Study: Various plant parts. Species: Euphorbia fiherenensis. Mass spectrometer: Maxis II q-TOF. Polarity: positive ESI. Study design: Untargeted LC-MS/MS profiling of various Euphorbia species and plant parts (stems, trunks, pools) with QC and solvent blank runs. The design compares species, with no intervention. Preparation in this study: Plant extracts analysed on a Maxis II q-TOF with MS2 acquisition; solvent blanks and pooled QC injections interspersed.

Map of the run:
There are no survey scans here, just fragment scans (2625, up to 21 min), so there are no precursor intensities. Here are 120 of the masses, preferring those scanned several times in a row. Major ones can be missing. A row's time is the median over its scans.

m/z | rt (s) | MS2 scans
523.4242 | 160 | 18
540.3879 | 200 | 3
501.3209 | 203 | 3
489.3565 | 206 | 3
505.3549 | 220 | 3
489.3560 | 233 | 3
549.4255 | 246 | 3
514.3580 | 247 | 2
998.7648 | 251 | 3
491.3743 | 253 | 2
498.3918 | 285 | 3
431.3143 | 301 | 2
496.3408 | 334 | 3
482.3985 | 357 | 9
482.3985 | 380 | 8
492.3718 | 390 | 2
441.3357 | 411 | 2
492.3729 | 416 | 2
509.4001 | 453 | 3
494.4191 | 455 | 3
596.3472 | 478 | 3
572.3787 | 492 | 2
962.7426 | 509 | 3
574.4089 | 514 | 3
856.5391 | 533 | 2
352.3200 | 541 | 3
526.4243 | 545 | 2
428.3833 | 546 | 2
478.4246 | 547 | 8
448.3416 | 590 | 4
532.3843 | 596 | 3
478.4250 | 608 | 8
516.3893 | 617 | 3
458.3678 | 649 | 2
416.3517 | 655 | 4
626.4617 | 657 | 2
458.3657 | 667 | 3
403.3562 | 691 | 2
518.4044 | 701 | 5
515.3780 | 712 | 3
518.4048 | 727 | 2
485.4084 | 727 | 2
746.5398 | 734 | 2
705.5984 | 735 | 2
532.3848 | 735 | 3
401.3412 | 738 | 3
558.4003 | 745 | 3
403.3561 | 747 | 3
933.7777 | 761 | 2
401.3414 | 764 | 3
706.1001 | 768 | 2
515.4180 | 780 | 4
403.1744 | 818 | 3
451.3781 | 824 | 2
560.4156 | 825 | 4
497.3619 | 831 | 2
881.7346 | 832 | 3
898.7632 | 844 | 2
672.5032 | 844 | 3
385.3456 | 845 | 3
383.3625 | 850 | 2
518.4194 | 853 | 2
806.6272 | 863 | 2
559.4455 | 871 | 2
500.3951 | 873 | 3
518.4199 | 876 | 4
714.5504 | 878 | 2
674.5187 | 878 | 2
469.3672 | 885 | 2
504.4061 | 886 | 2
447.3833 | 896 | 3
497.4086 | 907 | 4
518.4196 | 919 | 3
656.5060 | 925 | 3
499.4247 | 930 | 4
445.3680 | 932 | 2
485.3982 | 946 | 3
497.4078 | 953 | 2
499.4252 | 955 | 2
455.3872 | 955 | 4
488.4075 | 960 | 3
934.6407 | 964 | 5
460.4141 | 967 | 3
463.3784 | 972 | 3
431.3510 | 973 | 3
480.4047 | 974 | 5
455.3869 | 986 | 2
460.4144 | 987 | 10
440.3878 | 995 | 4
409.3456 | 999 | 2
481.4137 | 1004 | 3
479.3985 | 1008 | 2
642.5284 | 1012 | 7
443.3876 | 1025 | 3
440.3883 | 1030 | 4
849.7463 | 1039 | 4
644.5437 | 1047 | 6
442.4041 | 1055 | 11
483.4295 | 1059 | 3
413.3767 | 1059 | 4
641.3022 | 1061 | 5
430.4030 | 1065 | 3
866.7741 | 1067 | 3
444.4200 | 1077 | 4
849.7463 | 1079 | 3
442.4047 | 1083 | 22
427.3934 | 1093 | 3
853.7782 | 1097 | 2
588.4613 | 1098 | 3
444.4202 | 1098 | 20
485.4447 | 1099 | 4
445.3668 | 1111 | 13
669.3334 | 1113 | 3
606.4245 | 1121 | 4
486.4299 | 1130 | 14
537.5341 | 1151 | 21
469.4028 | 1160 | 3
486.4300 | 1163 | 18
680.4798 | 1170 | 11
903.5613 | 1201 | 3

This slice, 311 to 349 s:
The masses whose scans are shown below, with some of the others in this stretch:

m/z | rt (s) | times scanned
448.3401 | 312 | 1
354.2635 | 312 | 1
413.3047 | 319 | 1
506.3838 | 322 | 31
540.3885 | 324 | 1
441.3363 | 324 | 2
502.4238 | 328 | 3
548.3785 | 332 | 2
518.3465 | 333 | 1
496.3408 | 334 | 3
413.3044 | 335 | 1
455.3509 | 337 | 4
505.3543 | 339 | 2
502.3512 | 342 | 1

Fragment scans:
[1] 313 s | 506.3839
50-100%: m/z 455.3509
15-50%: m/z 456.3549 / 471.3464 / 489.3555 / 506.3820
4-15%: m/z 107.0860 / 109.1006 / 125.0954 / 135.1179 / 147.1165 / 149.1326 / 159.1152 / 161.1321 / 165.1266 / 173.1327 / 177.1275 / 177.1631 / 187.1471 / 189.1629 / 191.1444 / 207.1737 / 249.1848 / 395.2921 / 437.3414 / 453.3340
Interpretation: Ion C30H52NO5+, likely [M+NH4]+ of C30H48O5; structure open.

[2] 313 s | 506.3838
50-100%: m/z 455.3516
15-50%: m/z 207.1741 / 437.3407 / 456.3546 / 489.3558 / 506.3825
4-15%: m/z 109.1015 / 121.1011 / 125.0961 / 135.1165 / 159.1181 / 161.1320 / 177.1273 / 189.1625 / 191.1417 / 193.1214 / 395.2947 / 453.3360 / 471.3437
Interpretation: Ion C30H52NO5+, likely [M+NH4]+ of C30H48O5; structure open.

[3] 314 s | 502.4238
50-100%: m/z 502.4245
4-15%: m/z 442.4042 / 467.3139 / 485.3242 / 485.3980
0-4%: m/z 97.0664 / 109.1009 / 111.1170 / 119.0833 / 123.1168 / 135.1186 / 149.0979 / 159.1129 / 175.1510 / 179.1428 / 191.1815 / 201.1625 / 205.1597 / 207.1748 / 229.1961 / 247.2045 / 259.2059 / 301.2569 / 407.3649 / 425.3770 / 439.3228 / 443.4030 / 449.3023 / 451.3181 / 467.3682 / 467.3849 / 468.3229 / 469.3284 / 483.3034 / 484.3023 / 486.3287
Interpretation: Best ion formula, uncertain: C32H56NO3+. Another ion of the same compound would help confirm this.

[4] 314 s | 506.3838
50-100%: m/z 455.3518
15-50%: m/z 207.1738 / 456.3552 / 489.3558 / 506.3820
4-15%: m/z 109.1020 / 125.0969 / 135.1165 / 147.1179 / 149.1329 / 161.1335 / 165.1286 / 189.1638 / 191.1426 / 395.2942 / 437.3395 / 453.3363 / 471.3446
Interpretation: Ion C30H52NO5+, likely [M+NH4]+ of C30H48O5; structure open.

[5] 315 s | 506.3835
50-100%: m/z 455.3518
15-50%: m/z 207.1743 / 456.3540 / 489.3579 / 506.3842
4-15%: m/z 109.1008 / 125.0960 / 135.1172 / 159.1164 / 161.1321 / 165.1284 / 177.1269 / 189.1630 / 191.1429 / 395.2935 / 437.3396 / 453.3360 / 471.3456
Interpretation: Ion C30H52NO5+, likely [M+NH4]+ of C30H48O5; structure open.

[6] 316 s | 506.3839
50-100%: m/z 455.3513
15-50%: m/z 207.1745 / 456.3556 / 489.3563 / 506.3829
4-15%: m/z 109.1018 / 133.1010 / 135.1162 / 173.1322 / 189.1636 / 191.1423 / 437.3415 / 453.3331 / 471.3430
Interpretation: Ion C30H52NO5+, likely [M+NH4]+ of C30H48O5; structure open.

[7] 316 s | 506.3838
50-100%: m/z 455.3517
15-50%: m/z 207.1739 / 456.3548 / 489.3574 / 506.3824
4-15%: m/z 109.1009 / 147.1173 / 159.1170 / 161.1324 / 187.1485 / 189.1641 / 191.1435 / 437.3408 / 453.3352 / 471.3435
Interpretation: Ion C30H52NO5+, likely [M+NH4]+ of C30H48O5; structure open.

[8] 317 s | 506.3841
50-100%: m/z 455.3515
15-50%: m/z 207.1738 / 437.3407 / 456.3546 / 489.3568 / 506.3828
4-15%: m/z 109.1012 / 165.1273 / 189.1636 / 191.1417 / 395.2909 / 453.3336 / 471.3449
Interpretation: Ion C30H52NO5+, likely [M+NH4]+ of C30H48O5; structure open.

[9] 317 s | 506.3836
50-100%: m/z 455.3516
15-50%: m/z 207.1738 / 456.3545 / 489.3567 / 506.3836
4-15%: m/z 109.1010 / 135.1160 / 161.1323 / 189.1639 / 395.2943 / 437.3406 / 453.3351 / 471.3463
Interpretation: Ion C30H52NO5+, likely [M+NH4]+ of C30H48O5; structure open.

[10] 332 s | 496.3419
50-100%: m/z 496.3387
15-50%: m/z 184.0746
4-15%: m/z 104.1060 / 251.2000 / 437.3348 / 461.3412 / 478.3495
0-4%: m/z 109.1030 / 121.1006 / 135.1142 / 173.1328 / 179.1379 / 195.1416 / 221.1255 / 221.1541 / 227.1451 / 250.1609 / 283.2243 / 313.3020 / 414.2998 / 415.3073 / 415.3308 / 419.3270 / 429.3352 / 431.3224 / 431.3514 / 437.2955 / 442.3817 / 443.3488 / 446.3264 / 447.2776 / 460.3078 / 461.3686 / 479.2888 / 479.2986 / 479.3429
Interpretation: Level 3: LPC 16:0 | C24H50NO7P | [M+H]+. The spectrum gives chain length, not branching or attachment site.
Fragment ions:
  m/z 496.3387 C24H51NO7P+ precursor
  m/z 437.3348 C23H50O5P+ (loss of CHNO2)
  m/z 419.3270 C23H48O4P+ (loss of CH3NO3)
  m/z 414.2998 C19H45NO6P+ (loss of C5H6O)
  m/z 283.2243 C17H31O3+
  m/z 251.2000 C16H27O2+
  m/z 250.1609 C18H20N+
  m/z 227.1451 C16H19O+
  m/z 221.1541 C14H21O2+
  m/z 173.1328 C13H17+
  m/z 104.1060 C5H14NO+

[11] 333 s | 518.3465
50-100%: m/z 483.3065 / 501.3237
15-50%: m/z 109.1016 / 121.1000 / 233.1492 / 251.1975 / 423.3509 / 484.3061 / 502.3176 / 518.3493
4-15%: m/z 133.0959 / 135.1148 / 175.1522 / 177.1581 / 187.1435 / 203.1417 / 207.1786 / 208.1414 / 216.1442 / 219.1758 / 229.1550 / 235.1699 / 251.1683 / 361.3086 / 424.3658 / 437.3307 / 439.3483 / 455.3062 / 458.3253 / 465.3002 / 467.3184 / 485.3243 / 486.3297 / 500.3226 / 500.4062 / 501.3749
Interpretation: Ion formula C30H48NO6+; adduct and structure open.
Candidates for C30H44O6 [M+NH4]+, with the chance of each:
  Ganolucidic acid A, CC(CC(=O)CC(C)C1CC(O)C2(C)C3=C(C(=O)CC12C)C1(C)CCC(=O)C(C)(C)C1CC3)C(=O)O (0.19)
  not listed (0.81)
Fragment ions:
  m/z 518.3493 C30H48NO6+ precursor
  m/z 502.3176 C29H44NO6+ (loss of CH4)
  m/z 501.3237 C30H45O6+ (loss of NH3)
  m/z 484.3061 C29H42NO5+
  m/z 483.3065 C30H43O5+ (loss of H2O + NH3)
  m/z 465.3002 C30H41O4+ (loss of 2 H2O + NH3)
  m/z 458.3253 C28H44NO4+ (loss of C2H4O2)
  m/z 361.3086 C24H41O2+
  m/z 251.1975 C16H27O2+
  m/z 235.1699 C15H23O2+
  m/z 219.1758 C15H23O+
  m/z 203.1417 C14H19O+
  m/z 109.1016 C8H13+

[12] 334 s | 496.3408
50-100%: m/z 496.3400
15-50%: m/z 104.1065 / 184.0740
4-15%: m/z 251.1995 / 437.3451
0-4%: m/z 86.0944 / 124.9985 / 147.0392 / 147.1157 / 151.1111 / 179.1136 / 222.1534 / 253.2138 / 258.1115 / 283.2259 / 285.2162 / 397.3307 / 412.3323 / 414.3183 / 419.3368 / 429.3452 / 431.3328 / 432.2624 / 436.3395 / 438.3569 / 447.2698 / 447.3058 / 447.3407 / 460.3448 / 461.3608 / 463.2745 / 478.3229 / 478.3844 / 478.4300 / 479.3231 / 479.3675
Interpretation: [M+H]+ of LPC 16:0, C24H50NO7P (rule-based lipid annotation). The spectrum gives chain length, not branching or attachment site.
Fragment ions:
  m/z 496.3400 C24H51NO7P+ precursor
  m/z 478.3229 C24H49NO6P+ (loss of H2O)
  m/z 397.3307 C24H45O4+
  m/z 283.2259 C17H31O3+
  m/z 253.2138 C16H29O2+
  m/z 251.1995 C16H27O2+
  m/z 151.1111 C10H15O+
  m/z 147.1157 C11H15+
  m/z 124.9985 C2H6O4P+
  m/z 104.1065 C5H14NO+
  m/z 86.0944 C5H12N+

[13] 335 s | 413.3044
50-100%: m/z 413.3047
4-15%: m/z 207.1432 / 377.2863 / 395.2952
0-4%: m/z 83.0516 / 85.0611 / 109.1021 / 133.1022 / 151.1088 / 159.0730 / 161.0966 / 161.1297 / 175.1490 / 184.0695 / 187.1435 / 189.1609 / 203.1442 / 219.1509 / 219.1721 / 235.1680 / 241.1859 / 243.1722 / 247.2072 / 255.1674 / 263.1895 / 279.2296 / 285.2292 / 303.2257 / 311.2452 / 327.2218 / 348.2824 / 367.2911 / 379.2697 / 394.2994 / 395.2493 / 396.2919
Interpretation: Best ion formula, uncertain: C27H41O3+.

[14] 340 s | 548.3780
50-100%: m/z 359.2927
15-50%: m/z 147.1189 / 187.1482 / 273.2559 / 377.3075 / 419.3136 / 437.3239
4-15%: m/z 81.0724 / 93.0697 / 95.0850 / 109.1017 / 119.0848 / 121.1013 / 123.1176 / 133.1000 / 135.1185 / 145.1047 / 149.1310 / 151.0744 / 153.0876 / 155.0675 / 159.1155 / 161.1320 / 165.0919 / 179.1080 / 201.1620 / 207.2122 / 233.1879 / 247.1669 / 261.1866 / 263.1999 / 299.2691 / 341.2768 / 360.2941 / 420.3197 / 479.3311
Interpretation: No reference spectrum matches. No formula scored well. Small ions: 109.1017 C8H13+.

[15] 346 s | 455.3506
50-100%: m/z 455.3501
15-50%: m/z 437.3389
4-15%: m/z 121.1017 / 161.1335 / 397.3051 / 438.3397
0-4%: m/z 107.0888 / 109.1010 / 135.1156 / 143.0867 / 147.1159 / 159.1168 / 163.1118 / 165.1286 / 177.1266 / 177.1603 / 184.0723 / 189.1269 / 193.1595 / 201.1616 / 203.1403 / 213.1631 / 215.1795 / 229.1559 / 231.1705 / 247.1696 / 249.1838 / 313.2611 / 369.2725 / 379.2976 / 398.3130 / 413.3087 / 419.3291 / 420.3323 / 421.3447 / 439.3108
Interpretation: Best ion formula, uncertain: C30H47O3+.
Fragment ions:
  m/z 455.3501 C30H47O3+ precursor
  m/z 437.3389 C30H45O2+ (loss of H2O)
  m/z 419.3291 C30H43O+ (loss of 2 H2O)
  m/z 413.3087 C27H41O3+ (loss of C3H6)
  m/z 397.3051 C27H41O2+ (loss of C3H6O)
  m/z 379.2976 C27H39O+ (loss of C3H8O2)
  m/z 249.1838 C16H25O2+
  m/z 247.1696 C16H23O2+
  m/z 229.1559 C16H21O+
  m/z 215.1795 C16H23+
  m/z 213.1631 C16H21+
  m/z 203.1403 C14H19O+
  m/z 201.1616 C15H21+
  m/z 193.1595 C13H21O+
  m/z 189.1269 C13H17O+
  m/z 177.1266 C12H17O+
  m/z 165.1286 C11H17O+
  m/z 163.1118 C11H15O+
  m/z 159.1168 C12H15+
  m/z 147.1159 C11H15+
  m/z 143.0867 C11H11+
  m/z 109.1010 C8H13+

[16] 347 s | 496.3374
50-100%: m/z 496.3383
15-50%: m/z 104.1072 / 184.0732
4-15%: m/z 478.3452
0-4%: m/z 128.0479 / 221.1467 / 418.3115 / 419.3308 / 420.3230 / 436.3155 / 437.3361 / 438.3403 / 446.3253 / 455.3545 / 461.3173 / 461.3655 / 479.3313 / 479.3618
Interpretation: Level 3: LPC 16:0 | C24H50NO7P | [M+H]+. Branching and the place of the chain on the backbone are not determined.
Fragment ions:
  m/z 496.3383 C24H51NO7P+ precursor
  m/z 437.3361 C23H50O5P+ (loss of CHNO2)
  m/z 436.3155 C22H47NO5P+ (loss of C2H4O2)
  m/z 420.3230 C22H47NO4P+ (loss of C2H4O3)
  m/z 419.3308 C23H48O4P+ (loss of CH3NO3)
  m/z 104.1072 C5H14NO+

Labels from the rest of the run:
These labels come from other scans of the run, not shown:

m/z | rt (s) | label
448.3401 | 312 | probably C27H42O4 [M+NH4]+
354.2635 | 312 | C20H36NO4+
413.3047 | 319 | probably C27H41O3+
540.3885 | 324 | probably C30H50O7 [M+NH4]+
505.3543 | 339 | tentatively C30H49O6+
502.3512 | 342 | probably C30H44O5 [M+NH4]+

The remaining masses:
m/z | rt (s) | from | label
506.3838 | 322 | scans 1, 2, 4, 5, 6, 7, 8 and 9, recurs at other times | probably C30H48O5 [M+NH4]+ (perhaps background, or a peak's tail)
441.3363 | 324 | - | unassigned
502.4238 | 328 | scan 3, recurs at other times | tentatively C32H56NO3+ (perhaps background, or a peak's tail)
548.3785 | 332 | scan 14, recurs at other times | unassigned (perhaps background, or a peak's tail)
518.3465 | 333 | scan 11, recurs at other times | C30H48NO6+ (perhaps background, or a peak's tail)
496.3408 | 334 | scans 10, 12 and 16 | LPC 16:0, C24H50NO7P [M+H]+
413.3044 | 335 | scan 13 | tentatively C27H41O3+
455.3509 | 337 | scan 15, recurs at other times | tentatively C30H47O3+ (perhaps background, or a peak's tail)